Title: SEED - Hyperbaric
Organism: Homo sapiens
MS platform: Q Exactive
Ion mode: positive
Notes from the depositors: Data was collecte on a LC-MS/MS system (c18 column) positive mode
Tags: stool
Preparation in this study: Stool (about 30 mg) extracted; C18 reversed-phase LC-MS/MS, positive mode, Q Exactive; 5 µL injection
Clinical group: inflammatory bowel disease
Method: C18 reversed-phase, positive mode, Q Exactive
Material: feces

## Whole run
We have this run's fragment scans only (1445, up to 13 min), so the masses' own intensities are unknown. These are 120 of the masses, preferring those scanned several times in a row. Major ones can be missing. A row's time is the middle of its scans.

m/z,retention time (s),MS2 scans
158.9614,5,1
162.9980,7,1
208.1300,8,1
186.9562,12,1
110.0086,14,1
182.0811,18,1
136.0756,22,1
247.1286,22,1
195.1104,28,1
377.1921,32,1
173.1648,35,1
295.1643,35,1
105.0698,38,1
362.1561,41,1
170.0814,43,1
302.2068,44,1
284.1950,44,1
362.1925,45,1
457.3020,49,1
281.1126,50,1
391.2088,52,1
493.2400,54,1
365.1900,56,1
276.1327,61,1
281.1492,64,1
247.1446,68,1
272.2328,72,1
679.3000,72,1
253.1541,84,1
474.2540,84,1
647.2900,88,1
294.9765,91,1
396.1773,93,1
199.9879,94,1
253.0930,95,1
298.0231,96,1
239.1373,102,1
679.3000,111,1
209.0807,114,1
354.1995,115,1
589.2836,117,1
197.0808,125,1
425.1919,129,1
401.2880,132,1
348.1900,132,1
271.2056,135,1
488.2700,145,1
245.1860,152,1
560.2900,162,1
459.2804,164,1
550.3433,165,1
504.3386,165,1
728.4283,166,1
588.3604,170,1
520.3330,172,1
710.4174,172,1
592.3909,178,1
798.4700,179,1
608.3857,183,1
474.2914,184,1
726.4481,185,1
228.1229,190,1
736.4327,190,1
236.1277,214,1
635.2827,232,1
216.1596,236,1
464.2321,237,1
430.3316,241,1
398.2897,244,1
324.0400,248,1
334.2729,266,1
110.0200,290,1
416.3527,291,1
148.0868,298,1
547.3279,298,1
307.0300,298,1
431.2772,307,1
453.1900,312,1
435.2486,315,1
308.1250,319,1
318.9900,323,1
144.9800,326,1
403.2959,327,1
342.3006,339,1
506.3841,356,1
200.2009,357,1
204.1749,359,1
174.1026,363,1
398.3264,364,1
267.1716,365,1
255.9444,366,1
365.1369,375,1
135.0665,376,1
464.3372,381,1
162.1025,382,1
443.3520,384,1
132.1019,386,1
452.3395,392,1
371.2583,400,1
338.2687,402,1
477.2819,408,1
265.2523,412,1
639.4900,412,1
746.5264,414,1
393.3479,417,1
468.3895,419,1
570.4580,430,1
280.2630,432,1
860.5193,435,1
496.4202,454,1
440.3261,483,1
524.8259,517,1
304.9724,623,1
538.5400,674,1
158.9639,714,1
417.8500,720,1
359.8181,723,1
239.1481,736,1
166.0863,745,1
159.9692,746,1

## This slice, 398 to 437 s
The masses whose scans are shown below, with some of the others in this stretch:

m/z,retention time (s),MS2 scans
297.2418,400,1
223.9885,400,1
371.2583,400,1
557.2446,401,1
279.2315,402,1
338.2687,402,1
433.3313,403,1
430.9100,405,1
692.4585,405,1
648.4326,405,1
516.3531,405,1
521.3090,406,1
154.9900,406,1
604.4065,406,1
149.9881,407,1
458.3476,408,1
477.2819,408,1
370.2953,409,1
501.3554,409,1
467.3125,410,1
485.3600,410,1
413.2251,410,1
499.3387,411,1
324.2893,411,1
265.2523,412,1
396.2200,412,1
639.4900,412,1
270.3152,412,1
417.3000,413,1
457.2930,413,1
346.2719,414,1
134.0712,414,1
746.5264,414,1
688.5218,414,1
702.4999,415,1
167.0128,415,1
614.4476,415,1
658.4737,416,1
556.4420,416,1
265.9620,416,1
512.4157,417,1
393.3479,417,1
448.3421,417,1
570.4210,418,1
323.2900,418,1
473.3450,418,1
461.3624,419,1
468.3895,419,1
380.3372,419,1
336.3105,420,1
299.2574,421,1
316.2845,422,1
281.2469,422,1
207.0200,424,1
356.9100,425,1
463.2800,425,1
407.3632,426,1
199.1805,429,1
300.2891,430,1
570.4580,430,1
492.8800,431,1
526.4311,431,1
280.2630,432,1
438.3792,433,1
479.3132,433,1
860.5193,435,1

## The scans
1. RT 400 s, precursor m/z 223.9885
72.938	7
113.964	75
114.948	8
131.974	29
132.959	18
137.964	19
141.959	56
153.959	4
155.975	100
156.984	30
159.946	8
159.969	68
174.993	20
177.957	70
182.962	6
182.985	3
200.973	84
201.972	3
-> Likely inorganic or metal-containing ion. (p = 0.80)

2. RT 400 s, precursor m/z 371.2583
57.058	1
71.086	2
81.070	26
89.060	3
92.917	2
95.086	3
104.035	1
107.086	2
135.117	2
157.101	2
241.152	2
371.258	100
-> Tentative composition C24H35O3+. (p = 0.85).
Peak formulas, by exact mass: 371.258: C24H35O3+ (precursor) | 157.101: C12H13+ | 135.117: C10H15+ | 107.086: C8H11+ | 95.086: C7H11+ | 81.070: C6H9+ | 71.086: C5H11+

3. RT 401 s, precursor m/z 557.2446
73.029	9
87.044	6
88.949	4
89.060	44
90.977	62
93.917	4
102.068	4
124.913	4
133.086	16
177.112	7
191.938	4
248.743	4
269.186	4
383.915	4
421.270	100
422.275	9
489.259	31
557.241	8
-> Fragments with one fitting formula: 133.086 C6H13O3+, 89.060 C4H9O2+, 87.044 C4H7O2+, 73.029 C3H5O2+. Formula: undetermined. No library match.

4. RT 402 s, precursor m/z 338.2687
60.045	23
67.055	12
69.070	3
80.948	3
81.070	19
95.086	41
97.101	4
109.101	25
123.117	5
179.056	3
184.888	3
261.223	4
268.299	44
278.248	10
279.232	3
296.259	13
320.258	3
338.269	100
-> The ion is C20H36NO3+. (p = 1.00).
Peak formulas, by exact mass: 338.269: C20H36NO3+ (precursor) | 320.258: C20H34NO2+ | 296.259: C18H34NO2+ | 279.232: C18H31O2+ | 278.248: C18H32NO+ | 261.223: C18H29O+ | 123.117: C9H15+ | 109.101: C8H13+ | 97.101: C7H13+ | 95.086: C7H11+ | 81.070: C6H9+ | 69.070: C5H9+ | 67.055: C5H7+ | 60.045: C2H6NO+

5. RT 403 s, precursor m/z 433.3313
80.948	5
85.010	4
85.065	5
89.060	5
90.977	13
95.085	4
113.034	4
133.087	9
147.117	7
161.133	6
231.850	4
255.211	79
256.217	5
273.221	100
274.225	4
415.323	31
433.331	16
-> Tentatively Barbourgenin, CC1C2C(CC3C4CCC5CC(O)CCC5(C)C4CCC32C)OC12CCC(CO)CO2 or a related isomer (C27H44O4, [M+H]+). (p = 0.51).
Chance of each structure for C27H44O4 [M+H]+: Barbourgenin, CC1C2C(CC3C4CCC5CC(O)CCC5(C)C4CCC32C)OC12CCC(CO)CO2, p=0.05 | CC1C2C(CC3C4CCC5CC(O)CCC5(C)C4CCC32C)OC12CCC(C)(O)CO2, p=0.05 | CC1COC2(OC3CC4C5CCC6CC(O)CCC6(C)C5CCC4(C)C3C2C)C(O)C1, p=0.04 | CC1COC(C2(O)OC3CC4C5CCC6CC(O)CCC6(C)C5CCC4(C)C3C2C)C1, p=0.03 | none of these, p=0.83
Peak formulas, by exact mass: 433.331: C27H45O4+ (precursor) | 273.221: C19H29O+ | 255.211: C19H27+ | 161.133: C12H17+ | 147.117: C11H15+ | 85.065: C5H9O+

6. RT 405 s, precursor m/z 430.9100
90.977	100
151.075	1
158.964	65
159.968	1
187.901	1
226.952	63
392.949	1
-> Likely salt cluster ion. (p = 0.80)

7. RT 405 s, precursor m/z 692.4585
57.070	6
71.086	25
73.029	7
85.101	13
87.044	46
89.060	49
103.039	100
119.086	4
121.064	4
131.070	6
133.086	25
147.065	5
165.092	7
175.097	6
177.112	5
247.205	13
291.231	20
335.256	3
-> Tentatively CCCCCCCCCc1ccc(OCCOCCOCCOCCOCCOCCOCCOCCOCCOCC(=O)O)cc1 or a related isomer (C35H62O12, [M+NH4]+). (p = 0.53).
Chance of each structure for C35H62O12 [M+NH4]+: CCCCCCCCCc1ccc(OCCOCCOCCOCCOCCOCCOCCOCCOCCOCC(=O)O)cc1, p=0.42 | CCC(C)CCC(CC)c1ccc(OCCOCCOCCOCCOCCOCCOCCOCCOCCOCC(=O)O)cc1, p=0.06 | none of these, p=0.52
Peak formulas, by exact mass: 291.231: C19H31O2+ | 247.205: C17H27O+ | 177.112: C8H17O4+ | 175.097: C8H15O4+ | 165.092: C10H13O2+ | 147.065: C6H11O4+ | 133.086: C6H13O3+ | 131.070: C6H11O3+ | 103.039: C4H7O3+ | 89.060: C4H9O2+ | 87.044: C4H7O2+ | 85.101: C6H13+ | 73.029: C3H5O2+ | 71.086: C5H11+ | 57.070: C4H9+

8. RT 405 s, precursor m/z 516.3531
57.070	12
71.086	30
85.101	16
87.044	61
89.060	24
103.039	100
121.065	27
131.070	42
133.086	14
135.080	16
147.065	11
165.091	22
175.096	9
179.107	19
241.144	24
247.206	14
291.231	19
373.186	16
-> Tentatively CCCCCCCCCc1ccc(OCCOCCOCCOCCOCCOCC(=O)O)cc1 or a related isomer (C27H46O8, [M+NH4]+). (p = 0.52).
Chance of each structure for C27H46O8 [M+NH4]+: CCCCCCCCCc1ccc(OCCOCCOCCOCCOCCOCC(=O)O)cc1, p=0.42 | CCC(C)CCC(CC)c1ccc(OCCOCCOCCOCCOCCOCC(=O)O)cc1, p=0.08 | none of these, p=0.50
Peak formulas, by exact mass: 373.186: C18H29O8+ | 291.231: C19H31O2+ | 247.206: C17H27O+ | 241.144: C13H21O4+ | 179.107: C11H15O2+ | 175.096: C8H15O4+ | 165.091: C10H13O2+ | 147.065: C6H11O4+ | 135.080: C9H11O+ | 131.070: C6H11O3+ | 121.065: C8H9O+ | 103.039: C4H7O3+ | 87.044: C4H7O2+ | 85.101: C6H13+ | 71.086: C5H11+ | 57.070: C4H9+

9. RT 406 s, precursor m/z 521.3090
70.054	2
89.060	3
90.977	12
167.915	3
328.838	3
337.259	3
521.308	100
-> Appears at about the same time as scan 8, and together they fit one molecule, C27H46O8, as [M+NH4]+ there and [M+Na]+ here. That would make the ion C27H46NaO8+.

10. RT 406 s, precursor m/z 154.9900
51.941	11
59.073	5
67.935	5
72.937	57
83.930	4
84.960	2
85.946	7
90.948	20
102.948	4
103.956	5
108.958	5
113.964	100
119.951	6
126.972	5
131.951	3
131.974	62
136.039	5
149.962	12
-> Likely inorganic or metal-containing ion. (p = 0.80)

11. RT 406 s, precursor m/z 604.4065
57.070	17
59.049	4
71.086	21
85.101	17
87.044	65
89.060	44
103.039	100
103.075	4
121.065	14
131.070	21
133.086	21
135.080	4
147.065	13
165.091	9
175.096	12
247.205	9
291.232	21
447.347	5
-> Tentatively CCCCCCCCCc1ccc(OCCOCCOCCOCCOCCOCCOCCOCC(=O)O)cc1 or a related isomer (C31H54O10, [M+NH4]+). (p = 0.52). Likely class: Phenol ethers.
Chance of each structure for C31H54O10 [M+NH4]+: CCCCCCCCCc1ccc(OCCOCCOCCOCCOCCOCCOCCOCC(=O)O)cc1, p=0.39 | CCC(C)CCC(CC)c1ccc(OCCOCCOCCOCCOCCOCCOCCOCC(=O)O)cc1, p=0.05 | CCCCCCC(C)(C)c1ccc(OCCOCCOCCOCCOCCOCCOCCOCC(=O)O)cc1 (in silico), p=0.03 | none of these, p=0.53
Peak formulas, by exact mass: 447.347: C28H47O4+ | 291.232: C19H31O2+ | 247.205: C17H27O+ | 175.096: C8H15O4+ | 165.091: C10H13O2+ | 147.065: C6H11O4+ | 133.086: C6H13O3+ | 131.070: C6H11O3+ | 121.065: C8H9O+ | 103.075: C5H11O2+ | 103.039: C4H7O3+ | 89.060: C4H9O2+ | 87.044: C4H7O2+ | 85.101: C6H13+ | 71.086: C5H11+ | 57.070: C4H9+

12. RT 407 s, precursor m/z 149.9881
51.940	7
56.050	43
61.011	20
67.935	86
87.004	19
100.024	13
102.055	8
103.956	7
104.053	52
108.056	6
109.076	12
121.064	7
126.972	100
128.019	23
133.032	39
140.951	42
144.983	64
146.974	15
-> Formula: undetermined. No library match.

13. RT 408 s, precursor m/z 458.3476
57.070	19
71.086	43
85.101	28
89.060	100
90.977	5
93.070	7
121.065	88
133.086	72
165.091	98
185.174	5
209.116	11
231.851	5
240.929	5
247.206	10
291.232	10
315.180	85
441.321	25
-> Ion C25H48NO6+, likely [M+NH4]+ of C25H44O6; structure open. (p = 0.97).
Chance of each structure for C25H44O6 [M+NH4]+: CCCCCCC(C)(C)c1ccc(OCCOCCOCCOCCOCCO)cc1, p=0.28 | CCCCCCCCCc1ccc(OCCOCCOCCOCCOCCO)cc1, p=0.14 | none of these, p=0.58
Peak formulas, by exact mass: 441.321: C25H45O6+ | 315.180: C16H27O6+ | 247.206: C17H27O+ | 209.116: C12H17O3+ | 165.091: C10H13O2+ | 121.065: C8H9O+ | 93.070: C7H9+ | 85.101: C6H13+ | 71.086: C5H11+ | 57.070: C4H9+

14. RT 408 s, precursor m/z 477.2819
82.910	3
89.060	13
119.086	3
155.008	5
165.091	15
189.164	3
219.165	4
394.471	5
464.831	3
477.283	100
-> Tentatively CCCCCCCCCc1ccc(OCCOCCOCCOCCOCC(=O)O)cc1 or a related isomer (C25H42O7, [M+Na]+). Another ion of the same compound would help confirm this. (p = 0.51).
Peak formulas, by exact mass: 477.283: C25H42NaO7+ (precursor) | 189.164: C14H21+ | 165.091: C10H13O2+ | 119.086: C9H11+

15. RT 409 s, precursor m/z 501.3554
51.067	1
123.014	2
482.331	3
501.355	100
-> Tentative composition C29H50NaO5+. Another ion of the same compound would help confirm this.

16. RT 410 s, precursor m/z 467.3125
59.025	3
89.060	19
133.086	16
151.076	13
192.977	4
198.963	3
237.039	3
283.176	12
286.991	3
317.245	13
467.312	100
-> Fragments with one fitting formula: 133.086 C6H13O3+, 89.060 C4H9O2+. Formula: undetermined. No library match.

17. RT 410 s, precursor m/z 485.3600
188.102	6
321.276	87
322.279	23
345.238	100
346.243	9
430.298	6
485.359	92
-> Tentative composition C29H50NaO4+. Another ion of the same compound would help confirm this.

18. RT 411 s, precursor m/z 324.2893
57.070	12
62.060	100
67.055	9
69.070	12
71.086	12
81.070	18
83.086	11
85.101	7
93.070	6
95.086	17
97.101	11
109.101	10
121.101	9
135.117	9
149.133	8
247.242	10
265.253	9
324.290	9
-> Lipid: NAE 18:2 (C20H37NO2, [M+H]+).
Peak formulas, by exact mass: 324.290: C20H38NO2+ (precursor) | 265.253: C18H33O+ | 247.242: C18H31+ | 149.133: C11H17+ | 135.117: C10H15+ | 121.101: C9H13+ | 109.101: C8H13+ | 97.101: C7H13+ | 95.086: C7H11+ | 93.070: C7H9+ | 85.101: C6H13+ | 83.086: C6H11+ | 81.070: C6H9+ | 71.086: C5H11+ | 69.070: C5H9+ | 67.055: C5H7+ | 62.060: C2H8NO+ | 57.070: C4H9+

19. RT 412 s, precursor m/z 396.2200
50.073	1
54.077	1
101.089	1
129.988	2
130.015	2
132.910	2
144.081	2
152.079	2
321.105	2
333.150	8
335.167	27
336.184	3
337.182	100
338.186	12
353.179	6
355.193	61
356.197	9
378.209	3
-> Candidate ion formulas, none certain: C21H34NO4S+, score 0.78. Top candidate: [M+H]+ of C21H33NO4S. Assuming C21H34NO4S+: fragments: 355.193 C19H31O4S+, 353.179 C19H29O4S+, 337.182 C19H29O3S+, 335.167 C19H27O3S+. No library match.

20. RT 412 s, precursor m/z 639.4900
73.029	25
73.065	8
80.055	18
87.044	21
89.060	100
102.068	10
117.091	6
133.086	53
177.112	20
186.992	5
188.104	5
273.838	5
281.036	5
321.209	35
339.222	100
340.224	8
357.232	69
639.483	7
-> Fragments with one fitting formula: 133.086 C6H13O3+, 89.060 C4H9O2+, 87.044 C4H7O2+, 73.065 C4H9O+, 73.029 C3H5O2+. Formula: undetermined. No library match.

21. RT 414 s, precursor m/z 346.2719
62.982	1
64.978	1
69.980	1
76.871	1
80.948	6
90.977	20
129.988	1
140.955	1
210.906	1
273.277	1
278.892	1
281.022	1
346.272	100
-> Elutes with scan 18, and the two masses fit one molecule, C20H37NO2, as [M+H]+ there and [M+Na]+ here. So this ion is probably C20H37NNaO2+.

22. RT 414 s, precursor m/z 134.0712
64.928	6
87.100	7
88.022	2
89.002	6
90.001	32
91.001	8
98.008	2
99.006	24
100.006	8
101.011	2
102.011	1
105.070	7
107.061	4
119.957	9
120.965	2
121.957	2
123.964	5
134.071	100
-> The ion is C7H8N3+. A better scan would help confirm this.

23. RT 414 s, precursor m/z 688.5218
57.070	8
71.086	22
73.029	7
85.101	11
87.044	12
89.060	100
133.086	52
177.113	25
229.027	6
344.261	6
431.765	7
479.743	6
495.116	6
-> Tentatively CCCCCCCCCCCCOCCOCCOCCOCCOCCOCCOCCOCCOCCOCCOCCO or a related isomer (C34H70O12, [M+NH4]+). (p = 0.55). Likely class: Organooxygen compounds.
Peak formulas, by exact mass: 177.113: C8H17O4+ | 133.086: C6H13O3+ | 89.060: C4H9O2+ | 87.044: C4H7O2+ | 85.101: C6H13+ | 73.029: C3H5O2+ | 71.086: C5H11+ | 57.070: C4H9+

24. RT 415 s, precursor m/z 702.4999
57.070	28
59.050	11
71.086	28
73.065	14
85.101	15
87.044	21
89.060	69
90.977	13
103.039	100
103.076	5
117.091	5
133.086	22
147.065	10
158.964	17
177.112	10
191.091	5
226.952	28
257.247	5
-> Tentatively CCCCCCCCCCCCOCCOCCOCCOCCOCCOCCOCCOCCOCCOCCOCC(=O)O or a related isomer (C34H68O13, [M+NH4]+). (p = 0.53).
Peak formulas, by exact mass: 257.247: C16H33O2+ | 191.091: C8H15O5+ | 177.112: C8H17O4+ | 147.065: C6H11O4+ | 133.086: C6H13O3+ | 117.091: C6H13O2+ | 103.076: C5H11O2+ | 103.039: C4H7O3+ | 89.060: C4H9O2+ | 87.044: C4H7O2+ | 85.101: C6H13+ | 73.065: C4H9O+ | 71.086: C5H11+ | 59.050: C3H7O+ | 57.070: C4H9+

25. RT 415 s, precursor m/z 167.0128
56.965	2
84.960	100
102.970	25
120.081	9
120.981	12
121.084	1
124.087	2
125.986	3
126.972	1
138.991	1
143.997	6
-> Likely calcium adduct ion: CaC5H7N2O2+. (p = 0.86)

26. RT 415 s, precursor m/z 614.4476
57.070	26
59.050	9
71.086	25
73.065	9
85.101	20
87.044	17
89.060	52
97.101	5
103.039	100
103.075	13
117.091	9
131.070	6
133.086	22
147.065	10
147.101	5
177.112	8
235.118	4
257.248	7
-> Likely CCCCCCCCCCCCOCCOCCOCCOCCOCCOCCOCCOCCOCC(=O)O or a close isomer (C30H60O11, [M+NH4]+). (p = 0.73).
Peak formulas, by exact mass: 257.248: C16H33O2+ | 235.118: C10H19O6+ | 177.112: C8H17O4+ | 147.101: C7H15O3+ | 147.065: C6H11O4+ | 133.086: C6H13O3+ | 131.070: C6H11O3+ | 117.091: C6H13O2+ | 103.075: C5H11O2+ | 103.039: C4H7O3+ | 97.101: C7H13+ | 89.060: C4H9O2+ | 87.044: C4H7O2+ | 85.101: C6H13+ | 73.065: C4H9O+ | 71.086: C5H11+ | 59.050: C3H7O+ | 57.070: C4H9+

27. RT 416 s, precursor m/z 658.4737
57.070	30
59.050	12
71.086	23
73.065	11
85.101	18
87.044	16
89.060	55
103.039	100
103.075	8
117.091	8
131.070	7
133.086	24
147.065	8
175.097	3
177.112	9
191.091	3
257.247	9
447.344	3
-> Likely CCCCCCCCCCCCOCCOCCOCCOCCOCCOCCOCCOCCOCCOCC(=O)O or a close isomer (C32H64O12, [M+NH4]+). (p = 0.70).
Peak formulas, by exact mass: 257.247: C16H33O2+ | 177.112: C8H17O4+ | 147.065: C6H11O4+ | 133.086: C6H13O3+ | 131.070: C6H11O3+ | 117.091: C6H13O2+ | 103.075: C5H11O2+ | 103.039: C4H7O3+ | 89.060: C4H9O2+ | 87.044: C4H7O2+ | 85.101: C6H13+ | 73.065: C4H9O+ | 71.086: C5H11+ | 59.050: C3H7O+ | 57.070: C4H9+

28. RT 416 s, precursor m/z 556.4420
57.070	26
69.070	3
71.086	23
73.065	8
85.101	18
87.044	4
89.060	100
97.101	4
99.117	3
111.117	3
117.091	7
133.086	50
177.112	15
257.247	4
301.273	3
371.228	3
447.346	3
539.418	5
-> Likely Octaethylene glycol monododecyl ether, CCCCCCCCCCCCOCCOCCOCCOCCOCCOCCOCCOCCO or a close isomer (C28H58O9, [M+NH4]+). (p = 0.74).
Peak formulas, by exact mass: 539.418: C28H59O9+ | 257.247: C16H33O2+ | 177.112: C8H17O4+ | 133.086: C6H13O3+ | 117.091: C6H13O2+ | 97.101: C7H13+ | 89.060: C4H9O2+ | 87.044: C4H7O2+ | 85.101: C6H13+ | 73.065: C4H9O+ | 71.086: C5H11+ | 57.070: C4H9+

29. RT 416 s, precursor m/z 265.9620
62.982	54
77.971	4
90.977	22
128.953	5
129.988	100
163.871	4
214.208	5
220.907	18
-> Likely inorganic or metal-containing ion. (p = 0.80)

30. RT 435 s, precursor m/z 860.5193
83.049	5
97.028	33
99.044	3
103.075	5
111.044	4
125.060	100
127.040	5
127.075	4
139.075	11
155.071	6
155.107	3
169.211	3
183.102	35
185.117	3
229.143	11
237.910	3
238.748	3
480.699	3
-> Fragments with one fitting formula: 155.071 C8H11O3+, 125.060 C7H9O2+, 97.028 C5H5O2+, 83.049 C5H7O+. Formula: undetermined. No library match.

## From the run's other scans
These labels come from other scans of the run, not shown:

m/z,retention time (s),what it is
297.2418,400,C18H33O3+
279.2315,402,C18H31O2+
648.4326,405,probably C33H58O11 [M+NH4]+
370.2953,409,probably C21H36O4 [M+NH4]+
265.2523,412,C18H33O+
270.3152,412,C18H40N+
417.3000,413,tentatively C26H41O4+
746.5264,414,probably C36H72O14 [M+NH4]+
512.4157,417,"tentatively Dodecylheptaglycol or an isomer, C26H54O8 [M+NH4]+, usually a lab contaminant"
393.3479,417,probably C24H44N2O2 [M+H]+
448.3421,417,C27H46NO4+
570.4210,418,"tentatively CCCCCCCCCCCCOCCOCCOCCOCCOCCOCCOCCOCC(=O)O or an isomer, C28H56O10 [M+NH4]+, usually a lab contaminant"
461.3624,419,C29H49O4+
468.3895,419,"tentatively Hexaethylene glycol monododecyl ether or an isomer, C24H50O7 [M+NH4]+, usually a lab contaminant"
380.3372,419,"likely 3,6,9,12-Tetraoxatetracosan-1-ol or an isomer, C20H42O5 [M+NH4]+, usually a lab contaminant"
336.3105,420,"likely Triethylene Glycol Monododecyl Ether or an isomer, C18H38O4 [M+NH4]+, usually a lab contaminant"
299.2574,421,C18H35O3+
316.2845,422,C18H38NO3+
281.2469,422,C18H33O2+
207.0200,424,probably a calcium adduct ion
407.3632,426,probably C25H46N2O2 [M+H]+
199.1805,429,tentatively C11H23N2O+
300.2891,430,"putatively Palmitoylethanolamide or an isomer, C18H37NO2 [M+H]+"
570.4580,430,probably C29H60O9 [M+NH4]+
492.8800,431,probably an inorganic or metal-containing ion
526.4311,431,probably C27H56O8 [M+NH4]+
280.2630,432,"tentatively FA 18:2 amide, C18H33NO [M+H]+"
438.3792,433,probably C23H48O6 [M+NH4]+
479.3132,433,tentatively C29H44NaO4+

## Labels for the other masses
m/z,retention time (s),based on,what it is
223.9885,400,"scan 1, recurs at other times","probably an inorganic or metal-containing ion (perhaps background, or a peak's tail)"
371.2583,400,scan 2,tentatively C24H35O3+
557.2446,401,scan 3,unknown
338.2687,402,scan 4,C20H36NO3+
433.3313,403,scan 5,"tentatively Barbourgenin or an isomer, C27H44O4 [M+H]+"
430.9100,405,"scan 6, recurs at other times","probably a salt cluster ion (perhaps background, or a peak's tail)"
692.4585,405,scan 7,"tentatively CCCCCCCCCc1ccc(OCCOCCOCCOCCOCCOCCOCCOCCOCCOCC(=O)O)cc1 or an isomer, C35H62O12 [M+NH4]+, usually a lab contaminant"
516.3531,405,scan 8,"tentatively CCCCCCCCCc1ccc(OCCOCCOCCOCCOCCOCC(=O)O)cc1 or an isomer, C27H46O8 [M+NH4]+, usually a lab contaminant"
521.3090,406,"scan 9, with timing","probably [M+Na]+ of the molecule that gives 516.3531 (tentatively CCCCCCCCCc1ccc(OCCOCCOCCOCCOCCOCC(=O)O)cc1 or an isomer), usually a lab contaminant"
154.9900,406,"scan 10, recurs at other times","probably an inorganic or metal-containing ion (perhaps background, or a peak's tail)"
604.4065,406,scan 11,"tentatively CCCCCCCCCc1ccc(OCCOCCOCCOCCOCCOCCOCCOCC(=O)O)cc1 or an isomer, C31H54O10 [M+NH4]+, usually a lab contaminant"
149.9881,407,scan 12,unknown
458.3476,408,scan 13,probably C25H44O6 [M+NH4]+
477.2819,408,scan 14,"tentatively CCCCCCCCCc1ccc(OCCOCCOCCOCCOCC(=O)O)cc1 or an isomer, C25H42O7 [M+Na]+, usually a lab contaminant"
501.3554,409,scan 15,tentatively C29H50NaO5+
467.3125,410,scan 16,unknown
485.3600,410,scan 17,tentatively C29H50NaO4+
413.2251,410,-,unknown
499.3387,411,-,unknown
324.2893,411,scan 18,"NAE 18:2, C20H37NO2 [M+H]+"
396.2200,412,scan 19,unknown
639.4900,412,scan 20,unknown
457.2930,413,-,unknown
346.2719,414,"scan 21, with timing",probably [M+Na]+ of the molecule that gives 324.2893 (NAE 18:2)
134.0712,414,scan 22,probably C7H8N3+
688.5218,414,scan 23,"tentatively CCCCCCCCCCCCOCCOCCOCCOCCOCCOCCOCCOCCOCCOCCOCCO or an isomer, C34H70O12 [M+NH4]+, usually a lab contaminant"
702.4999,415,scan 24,"tentatively CCCCCCCCCCCCOCCOCCOCCOCCOCCOCCOCCOCCOCCOCCOCC(=O)O or an isomer, C34H68O13 [M+NH4]+, usually a lab contaminant"
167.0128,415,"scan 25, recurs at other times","probably a calcium adduct ion (perhaps background, or a peak's tail)"
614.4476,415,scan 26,"likely CCCCCCCCCCCCOCCOCCOCCOCCOCCOCCOCCOCCOCC(=O)O or an isomer, C30H60O11 [M+NH4]+, usually a lab contaminant"
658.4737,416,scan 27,"likely CCCCCCCCCCCCOCCOCCOCCOCCOCCOCCOCCOCCOCCOCC(=O)O or an isomer, C32H64O12 [M+NH4]+, usually a lab contaminant"
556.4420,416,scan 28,"likely Octaethylene glycol monododecyl ether or an isomer, C28H58O9 [M+NH4]+, usually a lab contaminant"
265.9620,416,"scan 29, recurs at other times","probably an inorganic or metal-containing ion (perhaps background, or a peak's tail)"
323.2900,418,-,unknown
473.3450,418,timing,"probably [M+Na]+ of the molecule that gives 468.3895 (tentatively Hexaethylene glycol monododecyl ether or an isomer), usually a lab contaminant"
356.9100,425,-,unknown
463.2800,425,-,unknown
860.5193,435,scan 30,unknown

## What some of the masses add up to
- At 405 s, 2 masses probably come from one molecule, tentatively CCCCCCCCCc1ccc(OCCOCCOCCOCCOCCOCC(=O)O)cc1 or an isomer (C27H46O8), usually a lab contaminant: 516.3531 [M+NH4]+ and 521.3090 [M+Na]+.
- At 411 s, 2 masses probably come from one molecule, NAE 18:2 (C20H37NO2): 324.2893 [M+H]+ and 346.2719 [M+Na]+.
- At 419 s, 2 masses probably come from one molecule, tentatively Hexaethylene glycol monododecyl ether or an isomer (C24H50O7), usually a lab contaminant: 468.3895 [M+NH4]+ and 473.3450 [M+Na]+.